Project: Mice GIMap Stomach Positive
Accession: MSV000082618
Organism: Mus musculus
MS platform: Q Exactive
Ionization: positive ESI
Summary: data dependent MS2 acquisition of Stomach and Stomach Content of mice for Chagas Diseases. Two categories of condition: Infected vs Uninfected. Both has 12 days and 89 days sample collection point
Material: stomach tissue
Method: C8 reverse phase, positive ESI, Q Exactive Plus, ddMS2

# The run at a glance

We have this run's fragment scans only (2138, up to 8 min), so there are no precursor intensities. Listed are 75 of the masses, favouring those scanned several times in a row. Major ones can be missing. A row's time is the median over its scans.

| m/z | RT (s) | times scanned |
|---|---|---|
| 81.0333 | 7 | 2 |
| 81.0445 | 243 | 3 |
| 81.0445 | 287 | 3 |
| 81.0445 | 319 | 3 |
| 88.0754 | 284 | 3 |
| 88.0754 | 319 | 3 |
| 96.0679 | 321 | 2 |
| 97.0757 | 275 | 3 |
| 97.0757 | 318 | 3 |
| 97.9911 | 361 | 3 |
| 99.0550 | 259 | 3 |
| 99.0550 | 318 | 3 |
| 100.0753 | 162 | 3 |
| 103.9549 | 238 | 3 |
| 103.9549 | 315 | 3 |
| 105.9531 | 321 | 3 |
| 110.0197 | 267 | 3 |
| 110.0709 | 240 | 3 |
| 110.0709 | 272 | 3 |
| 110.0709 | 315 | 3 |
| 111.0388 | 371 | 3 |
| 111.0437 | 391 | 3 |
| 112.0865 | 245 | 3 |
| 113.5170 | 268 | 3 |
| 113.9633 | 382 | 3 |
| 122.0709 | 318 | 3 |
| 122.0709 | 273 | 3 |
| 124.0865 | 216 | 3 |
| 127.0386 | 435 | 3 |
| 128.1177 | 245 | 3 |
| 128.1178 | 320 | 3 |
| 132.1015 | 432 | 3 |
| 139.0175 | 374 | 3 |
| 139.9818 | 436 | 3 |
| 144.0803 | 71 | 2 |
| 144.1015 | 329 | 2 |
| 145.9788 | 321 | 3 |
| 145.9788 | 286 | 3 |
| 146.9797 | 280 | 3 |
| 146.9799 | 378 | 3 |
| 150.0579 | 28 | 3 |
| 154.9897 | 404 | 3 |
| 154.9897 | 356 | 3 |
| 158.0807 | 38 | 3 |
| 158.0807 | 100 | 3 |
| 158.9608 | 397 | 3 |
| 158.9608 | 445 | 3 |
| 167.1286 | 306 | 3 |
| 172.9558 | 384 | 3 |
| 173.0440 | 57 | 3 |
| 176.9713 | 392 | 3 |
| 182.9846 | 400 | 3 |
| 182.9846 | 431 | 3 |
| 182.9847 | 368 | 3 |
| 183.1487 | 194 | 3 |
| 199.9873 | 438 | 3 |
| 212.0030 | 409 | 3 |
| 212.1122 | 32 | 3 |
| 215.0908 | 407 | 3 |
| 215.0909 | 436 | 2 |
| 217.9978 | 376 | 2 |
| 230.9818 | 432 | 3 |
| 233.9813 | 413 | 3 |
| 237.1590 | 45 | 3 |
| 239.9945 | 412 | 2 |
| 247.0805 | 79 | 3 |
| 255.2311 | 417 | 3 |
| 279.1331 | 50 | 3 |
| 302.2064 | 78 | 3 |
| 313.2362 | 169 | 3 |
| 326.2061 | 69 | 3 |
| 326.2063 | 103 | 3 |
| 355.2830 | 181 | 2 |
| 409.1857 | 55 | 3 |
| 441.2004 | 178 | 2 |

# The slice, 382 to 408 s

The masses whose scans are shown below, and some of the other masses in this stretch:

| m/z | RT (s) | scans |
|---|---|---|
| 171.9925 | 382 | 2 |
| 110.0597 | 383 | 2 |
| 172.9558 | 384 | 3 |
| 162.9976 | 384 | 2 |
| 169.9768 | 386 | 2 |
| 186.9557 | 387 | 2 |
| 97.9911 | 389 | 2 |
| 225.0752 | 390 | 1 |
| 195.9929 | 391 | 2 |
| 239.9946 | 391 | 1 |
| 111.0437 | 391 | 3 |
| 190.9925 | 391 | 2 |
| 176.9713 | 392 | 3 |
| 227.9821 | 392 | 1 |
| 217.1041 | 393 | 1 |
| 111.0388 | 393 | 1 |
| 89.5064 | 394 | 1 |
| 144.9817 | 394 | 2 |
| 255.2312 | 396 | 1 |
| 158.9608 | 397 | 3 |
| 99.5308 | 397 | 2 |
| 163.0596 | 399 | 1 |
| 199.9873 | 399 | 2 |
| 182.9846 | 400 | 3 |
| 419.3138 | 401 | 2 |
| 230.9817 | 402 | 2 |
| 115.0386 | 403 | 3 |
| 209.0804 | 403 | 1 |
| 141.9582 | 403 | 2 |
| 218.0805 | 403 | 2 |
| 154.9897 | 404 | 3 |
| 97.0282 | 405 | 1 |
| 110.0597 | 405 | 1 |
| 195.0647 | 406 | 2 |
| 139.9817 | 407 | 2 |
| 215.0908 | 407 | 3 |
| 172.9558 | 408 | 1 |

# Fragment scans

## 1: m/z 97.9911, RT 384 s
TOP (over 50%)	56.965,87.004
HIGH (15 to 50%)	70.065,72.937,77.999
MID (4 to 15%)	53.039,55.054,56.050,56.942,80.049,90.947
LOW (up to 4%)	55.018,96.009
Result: Likely magnesium adduct ion: MgC2H4NS+.

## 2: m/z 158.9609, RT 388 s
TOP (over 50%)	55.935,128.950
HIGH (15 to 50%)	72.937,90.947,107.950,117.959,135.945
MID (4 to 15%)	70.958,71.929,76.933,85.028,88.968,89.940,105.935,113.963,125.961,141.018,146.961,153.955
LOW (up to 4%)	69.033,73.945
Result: Reads as inorganic or metal-containing ion.

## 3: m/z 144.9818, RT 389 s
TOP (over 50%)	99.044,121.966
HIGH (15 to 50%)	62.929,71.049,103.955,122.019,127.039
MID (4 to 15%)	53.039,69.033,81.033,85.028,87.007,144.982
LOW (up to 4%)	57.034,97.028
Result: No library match. No formula scored well.

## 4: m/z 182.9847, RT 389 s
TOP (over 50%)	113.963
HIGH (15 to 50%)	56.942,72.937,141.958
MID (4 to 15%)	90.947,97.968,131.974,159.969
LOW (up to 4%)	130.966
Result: Reads as inorganic or metal-containing ion.

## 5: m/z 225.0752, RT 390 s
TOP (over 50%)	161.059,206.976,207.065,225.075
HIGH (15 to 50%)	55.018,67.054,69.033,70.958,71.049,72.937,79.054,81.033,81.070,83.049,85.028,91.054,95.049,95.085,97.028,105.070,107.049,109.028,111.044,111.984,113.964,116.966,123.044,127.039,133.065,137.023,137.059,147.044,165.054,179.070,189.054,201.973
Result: [M+H]+ of C11H12O5; best candidate, uncertain: Trinexapac, O=C1CC(C(=O)O)CC(=O)C1=C(O)C1CC1.
Assigned peaks:
- 225.075 C11H13O5+ precursor
- 207.065 C11H11O4+ (loss of H2O)
- 189.054 C11H9O3+ (loss of 2 H2O)
- 179.070 C10H11O3+ (loss of CH2O2)
- 165.054 C9H9O3+ (loss of C2H4O2)
- 161.059 C10H9O2+ (loss of CH2O2 + H2O)
- 147.044 C9H7O2+ (loss of C2H6O3)
- 137.059 C8H9O2+ (loss of C3H4O3)
- 137.023 C7H5O3+ (loss of C4H8O2)
- 133.065 C9H9O+ (loss of C2H4O4)
- 127.039 C6H7O3+ (loss of C5H6O2)
- 123.044 C7H7O2+
- 111.044 C6H7O2+
- 109.028 C6H5O2+
- 107.049 C7H7O+
- 105.070 C8H9+
- 97.028 C5H5O2+
- 95.085 C7H11+
- 95.049 C6H7O+
- 91.054 C7H7+
- 85.028 C4H5O2+
- 83.049 C5H7O+
- 81.070 C6H9+
- 81.033 C5H5O+
- 79.054 C6H7+
- 71.049 C4H7O+
- 69.033 C4H5O+
- 67.054 C5H7+
- 55.018 C3H3O+
Ranked candidates for C11H12O5 [M+H]+:
- Trinexapac, O=C1CC(C(=O)O)CC(=O)C1=C(O)C1CC1 0.55
- Massarilactone H, C=C1OC(=O)C2=C1OC(C=CC)C(O)C2O 0.11
- Eutypellin A, O=CC=CC=C1C(=O)OC(C=CCO)C1O 0.04
- massarigenin D, C=C1OC(=O)C2(C(C)C=CC(=O)C2O)C1O 0.03
- not listed 0.27

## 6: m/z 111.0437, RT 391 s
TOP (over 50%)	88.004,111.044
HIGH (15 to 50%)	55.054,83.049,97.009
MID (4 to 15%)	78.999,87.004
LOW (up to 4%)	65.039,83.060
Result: Likely formula C6H6O2 ([M+H]+, ion C6H7O2+). Much of the strong signal is not assigned to this ion.

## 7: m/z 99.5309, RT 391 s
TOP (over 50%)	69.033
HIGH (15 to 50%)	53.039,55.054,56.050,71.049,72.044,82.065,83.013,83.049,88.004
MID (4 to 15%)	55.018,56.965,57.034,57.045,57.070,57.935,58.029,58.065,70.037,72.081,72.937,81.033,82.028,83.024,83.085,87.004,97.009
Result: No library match. No formula scored well.

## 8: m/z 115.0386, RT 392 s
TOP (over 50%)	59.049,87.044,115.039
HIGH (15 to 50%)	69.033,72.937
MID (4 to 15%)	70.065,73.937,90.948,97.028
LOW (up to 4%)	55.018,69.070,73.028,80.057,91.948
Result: Likely formula C5H6O3 ([M+H]+, ion C5H7O3+). This scan alone may not settle the call.
Assigned peaks:
- 115.039 C5H7O3+ precursor
- 97.028 C5H5O2+ (loss of H2O)
- 87.044 C4H7O2+ (loss of CO)
- 73.028 C3H5O2+ (loss of C2H2O)
- 69.033 C4H5O+ (loss of CH2O2)
- 59.049 C3H7O+ (loss of C2O2)

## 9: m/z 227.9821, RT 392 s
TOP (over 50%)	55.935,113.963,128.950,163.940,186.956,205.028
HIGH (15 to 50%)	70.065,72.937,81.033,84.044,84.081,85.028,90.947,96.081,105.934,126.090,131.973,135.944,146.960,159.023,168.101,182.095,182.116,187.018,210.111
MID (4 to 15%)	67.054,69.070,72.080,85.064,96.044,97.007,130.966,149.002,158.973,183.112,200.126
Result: Likely iron adduct ion: FeC6H8N2O4+.

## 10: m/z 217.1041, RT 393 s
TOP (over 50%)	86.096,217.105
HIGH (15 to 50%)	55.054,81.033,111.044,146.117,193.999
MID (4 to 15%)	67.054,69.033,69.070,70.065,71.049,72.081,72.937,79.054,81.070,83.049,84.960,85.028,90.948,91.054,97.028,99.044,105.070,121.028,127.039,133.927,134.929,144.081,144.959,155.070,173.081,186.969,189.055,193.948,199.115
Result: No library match. No formula scored well. By mass alone: 105.070 C8H9+, 91.054 C7H7+, 86.096 C5H12N+, 81.070 C6H9+, 79.054 C6H7+, 72.081 C4H10N+, 70.065 C4H8N+, 67.054 C5H7+, 55.054 C4H7+. Commonly read as 91.054 (benzyl or tropylium), 86.096 (leucine or isoleucine immonium), 70.065 (proline immonium), though other structures fit.

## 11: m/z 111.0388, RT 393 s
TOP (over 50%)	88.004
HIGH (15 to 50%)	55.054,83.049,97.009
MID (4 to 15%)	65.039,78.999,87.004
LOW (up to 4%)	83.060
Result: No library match. No formula scored well.

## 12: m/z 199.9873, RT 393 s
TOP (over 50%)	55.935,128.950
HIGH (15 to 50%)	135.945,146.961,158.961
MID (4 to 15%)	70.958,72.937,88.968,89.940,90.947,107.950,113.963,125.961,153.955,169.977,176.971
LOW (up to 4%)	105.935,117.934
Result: Reads as inorganic or metal-containing ion.

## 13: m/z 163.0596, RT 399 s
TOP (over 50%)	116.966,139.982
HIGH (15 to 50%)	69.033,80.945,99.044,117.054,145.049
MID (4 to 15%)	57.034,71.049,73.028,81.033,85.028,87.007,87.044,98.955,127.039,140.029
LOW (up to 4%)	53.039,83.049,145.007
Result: Ion formula C6H11O5+; adduct and structure open. Much of the strong signal is not assigned to this ion.

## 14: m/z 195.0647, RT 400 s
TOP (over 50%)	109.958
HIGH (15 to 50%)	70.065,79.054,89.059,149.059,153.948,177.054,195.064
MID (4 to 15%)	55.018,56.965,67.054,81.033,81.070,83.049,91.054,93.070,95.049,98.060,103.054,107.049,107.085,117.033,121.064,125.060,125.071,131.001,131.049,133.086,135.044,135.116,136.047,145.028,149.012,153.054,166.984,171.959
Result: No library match. No formula scored well. Mass differences fit H2O to 177.054, CH2O2 to 149.059, C2H4O2 to 135.044, C2H2O3 to 121.064. By mass alone: 153.054 C8H9O3+, 133.086 C6H13O3+, 125.071 C6H9N2O+, 125.060 C7H9O2+, 121.064 C8H9O+, 107.049 C7H7O+, 103.054 C8H7+, 95.049 C6H7O+, 93.070 C7H9+, 91.054 C7H7+, 89.059 C4H9O2+, 83.049 C5H7O+, 81.070 C6H9+, 81.033 C5H5O+, 79.054 C6H7+, 67.054 C5H7+. Commonly read as 89.059 (polyethylene glycol unit), though other structures fit.

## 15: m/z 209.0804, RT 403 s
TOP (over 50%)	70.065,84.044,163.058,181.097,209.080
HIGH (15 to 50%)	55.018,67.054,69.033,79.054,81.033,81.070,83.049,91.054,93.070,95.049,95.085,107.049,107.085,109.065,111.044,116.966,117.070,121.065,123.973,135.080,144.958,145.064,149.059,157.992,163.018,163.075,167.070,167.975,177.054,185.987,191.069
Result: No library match. No formula scored well. Mass differences fit H2O to 191.069, C2H2O to 167.070, CH2O2 to 163.075, C2H4O2 to 149.059. By mass alone: 135.080 C9H11O+, 121.065 C8H9O+, 117.070 C9H9+, 111.044 C6H7O2+, 109.065 C7H9O+, 107.085 C8H11+, 107.049 C7H7O+, 95.085 C7H11+, 95.049 C6H7O+, 93.070 C7H9+, 91.054 C7H7+, 84.044 C4H6NO+, 83.049 C5H7O+, 81.070 C6H9+, 81.033 C5H5O+, 79.054 C6H7+, 70.065 C4H8N+, 69.033 C4H5O+, 67.054 C5H7+, 55.018 C3H3O+. Commonly read as 91.054 (benzyl or tropylium), 84.044 (glutamate or glutamine fragment), 70.065 (proline immonium), though other structures fit.

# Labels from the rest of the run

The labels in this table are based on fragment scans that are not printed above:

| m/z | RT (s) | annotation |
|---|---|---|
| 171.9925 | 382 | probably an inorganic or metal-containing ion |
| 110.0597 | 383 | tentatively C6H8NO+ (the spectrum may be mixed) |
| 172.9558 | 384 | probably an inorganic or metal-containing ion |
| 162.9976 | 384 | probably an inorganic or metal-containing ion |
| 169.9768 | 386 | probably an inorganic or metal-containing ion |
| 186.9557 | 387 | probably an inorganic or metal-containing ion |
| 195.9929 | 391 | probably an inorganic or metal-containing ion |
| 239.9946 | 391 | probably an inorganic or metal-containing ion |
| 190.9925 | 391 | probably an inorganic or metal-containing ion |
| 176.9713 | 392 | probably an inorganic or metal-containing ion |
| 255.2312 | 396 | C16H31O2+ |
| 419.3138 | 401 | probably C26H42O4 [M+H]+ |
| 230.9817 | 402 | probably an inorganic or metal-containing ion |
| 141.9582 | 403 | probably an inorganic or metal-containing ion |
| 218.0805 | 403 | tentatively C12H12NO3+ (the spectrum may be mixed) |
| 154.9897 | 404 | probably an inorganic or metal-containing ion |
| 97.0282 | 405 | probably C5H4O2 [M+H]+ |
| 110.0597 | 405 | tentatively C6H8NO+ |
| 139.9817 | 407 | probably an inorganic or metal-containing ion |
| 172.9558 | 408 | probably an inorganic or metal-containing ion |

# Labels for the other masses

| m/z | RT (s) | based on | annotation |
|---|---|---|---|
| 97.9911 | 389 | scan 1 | probably a magnesium adduct ion |
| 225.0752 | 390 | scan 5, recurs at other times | tentatively Trinexapac, C11H12O5 [M+H]+ (perhaps background, or a peak's tail) |
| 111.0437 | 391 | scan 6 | probably C6H6O2 [M+H]+ (the spectrum may be mixed) |
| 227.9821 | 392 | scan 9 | probably an iron adduct ion |
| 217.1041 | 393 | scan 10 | unknown |
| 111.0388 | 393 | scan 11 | unknown |
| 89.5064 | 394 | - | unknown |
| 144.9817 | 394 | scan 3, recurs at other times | unknown (perhaps background, or a peak's tail) |
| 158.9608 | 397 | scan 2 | probably an inorganic or metal-containing ion |
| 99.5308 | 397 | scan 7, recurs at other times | unknown (perhaps background, or a peak's tail) |
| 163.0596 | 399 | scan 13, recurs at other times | probably C6H11O5+ (the spectrum may be mixed) (perhaps background, or a peak's tail) |
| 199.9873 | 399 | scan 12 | probably an inorganic or metal-containing ion |
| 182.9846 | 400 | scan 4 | probably an inorganic or metal-containing ion |
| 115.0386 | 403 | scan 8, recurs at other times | probably C5H6O3 [M+H]+ (perhaps background, or a peak's tail) |
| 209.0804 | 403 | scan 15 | unknown |
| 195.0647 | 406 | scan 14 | unknown |
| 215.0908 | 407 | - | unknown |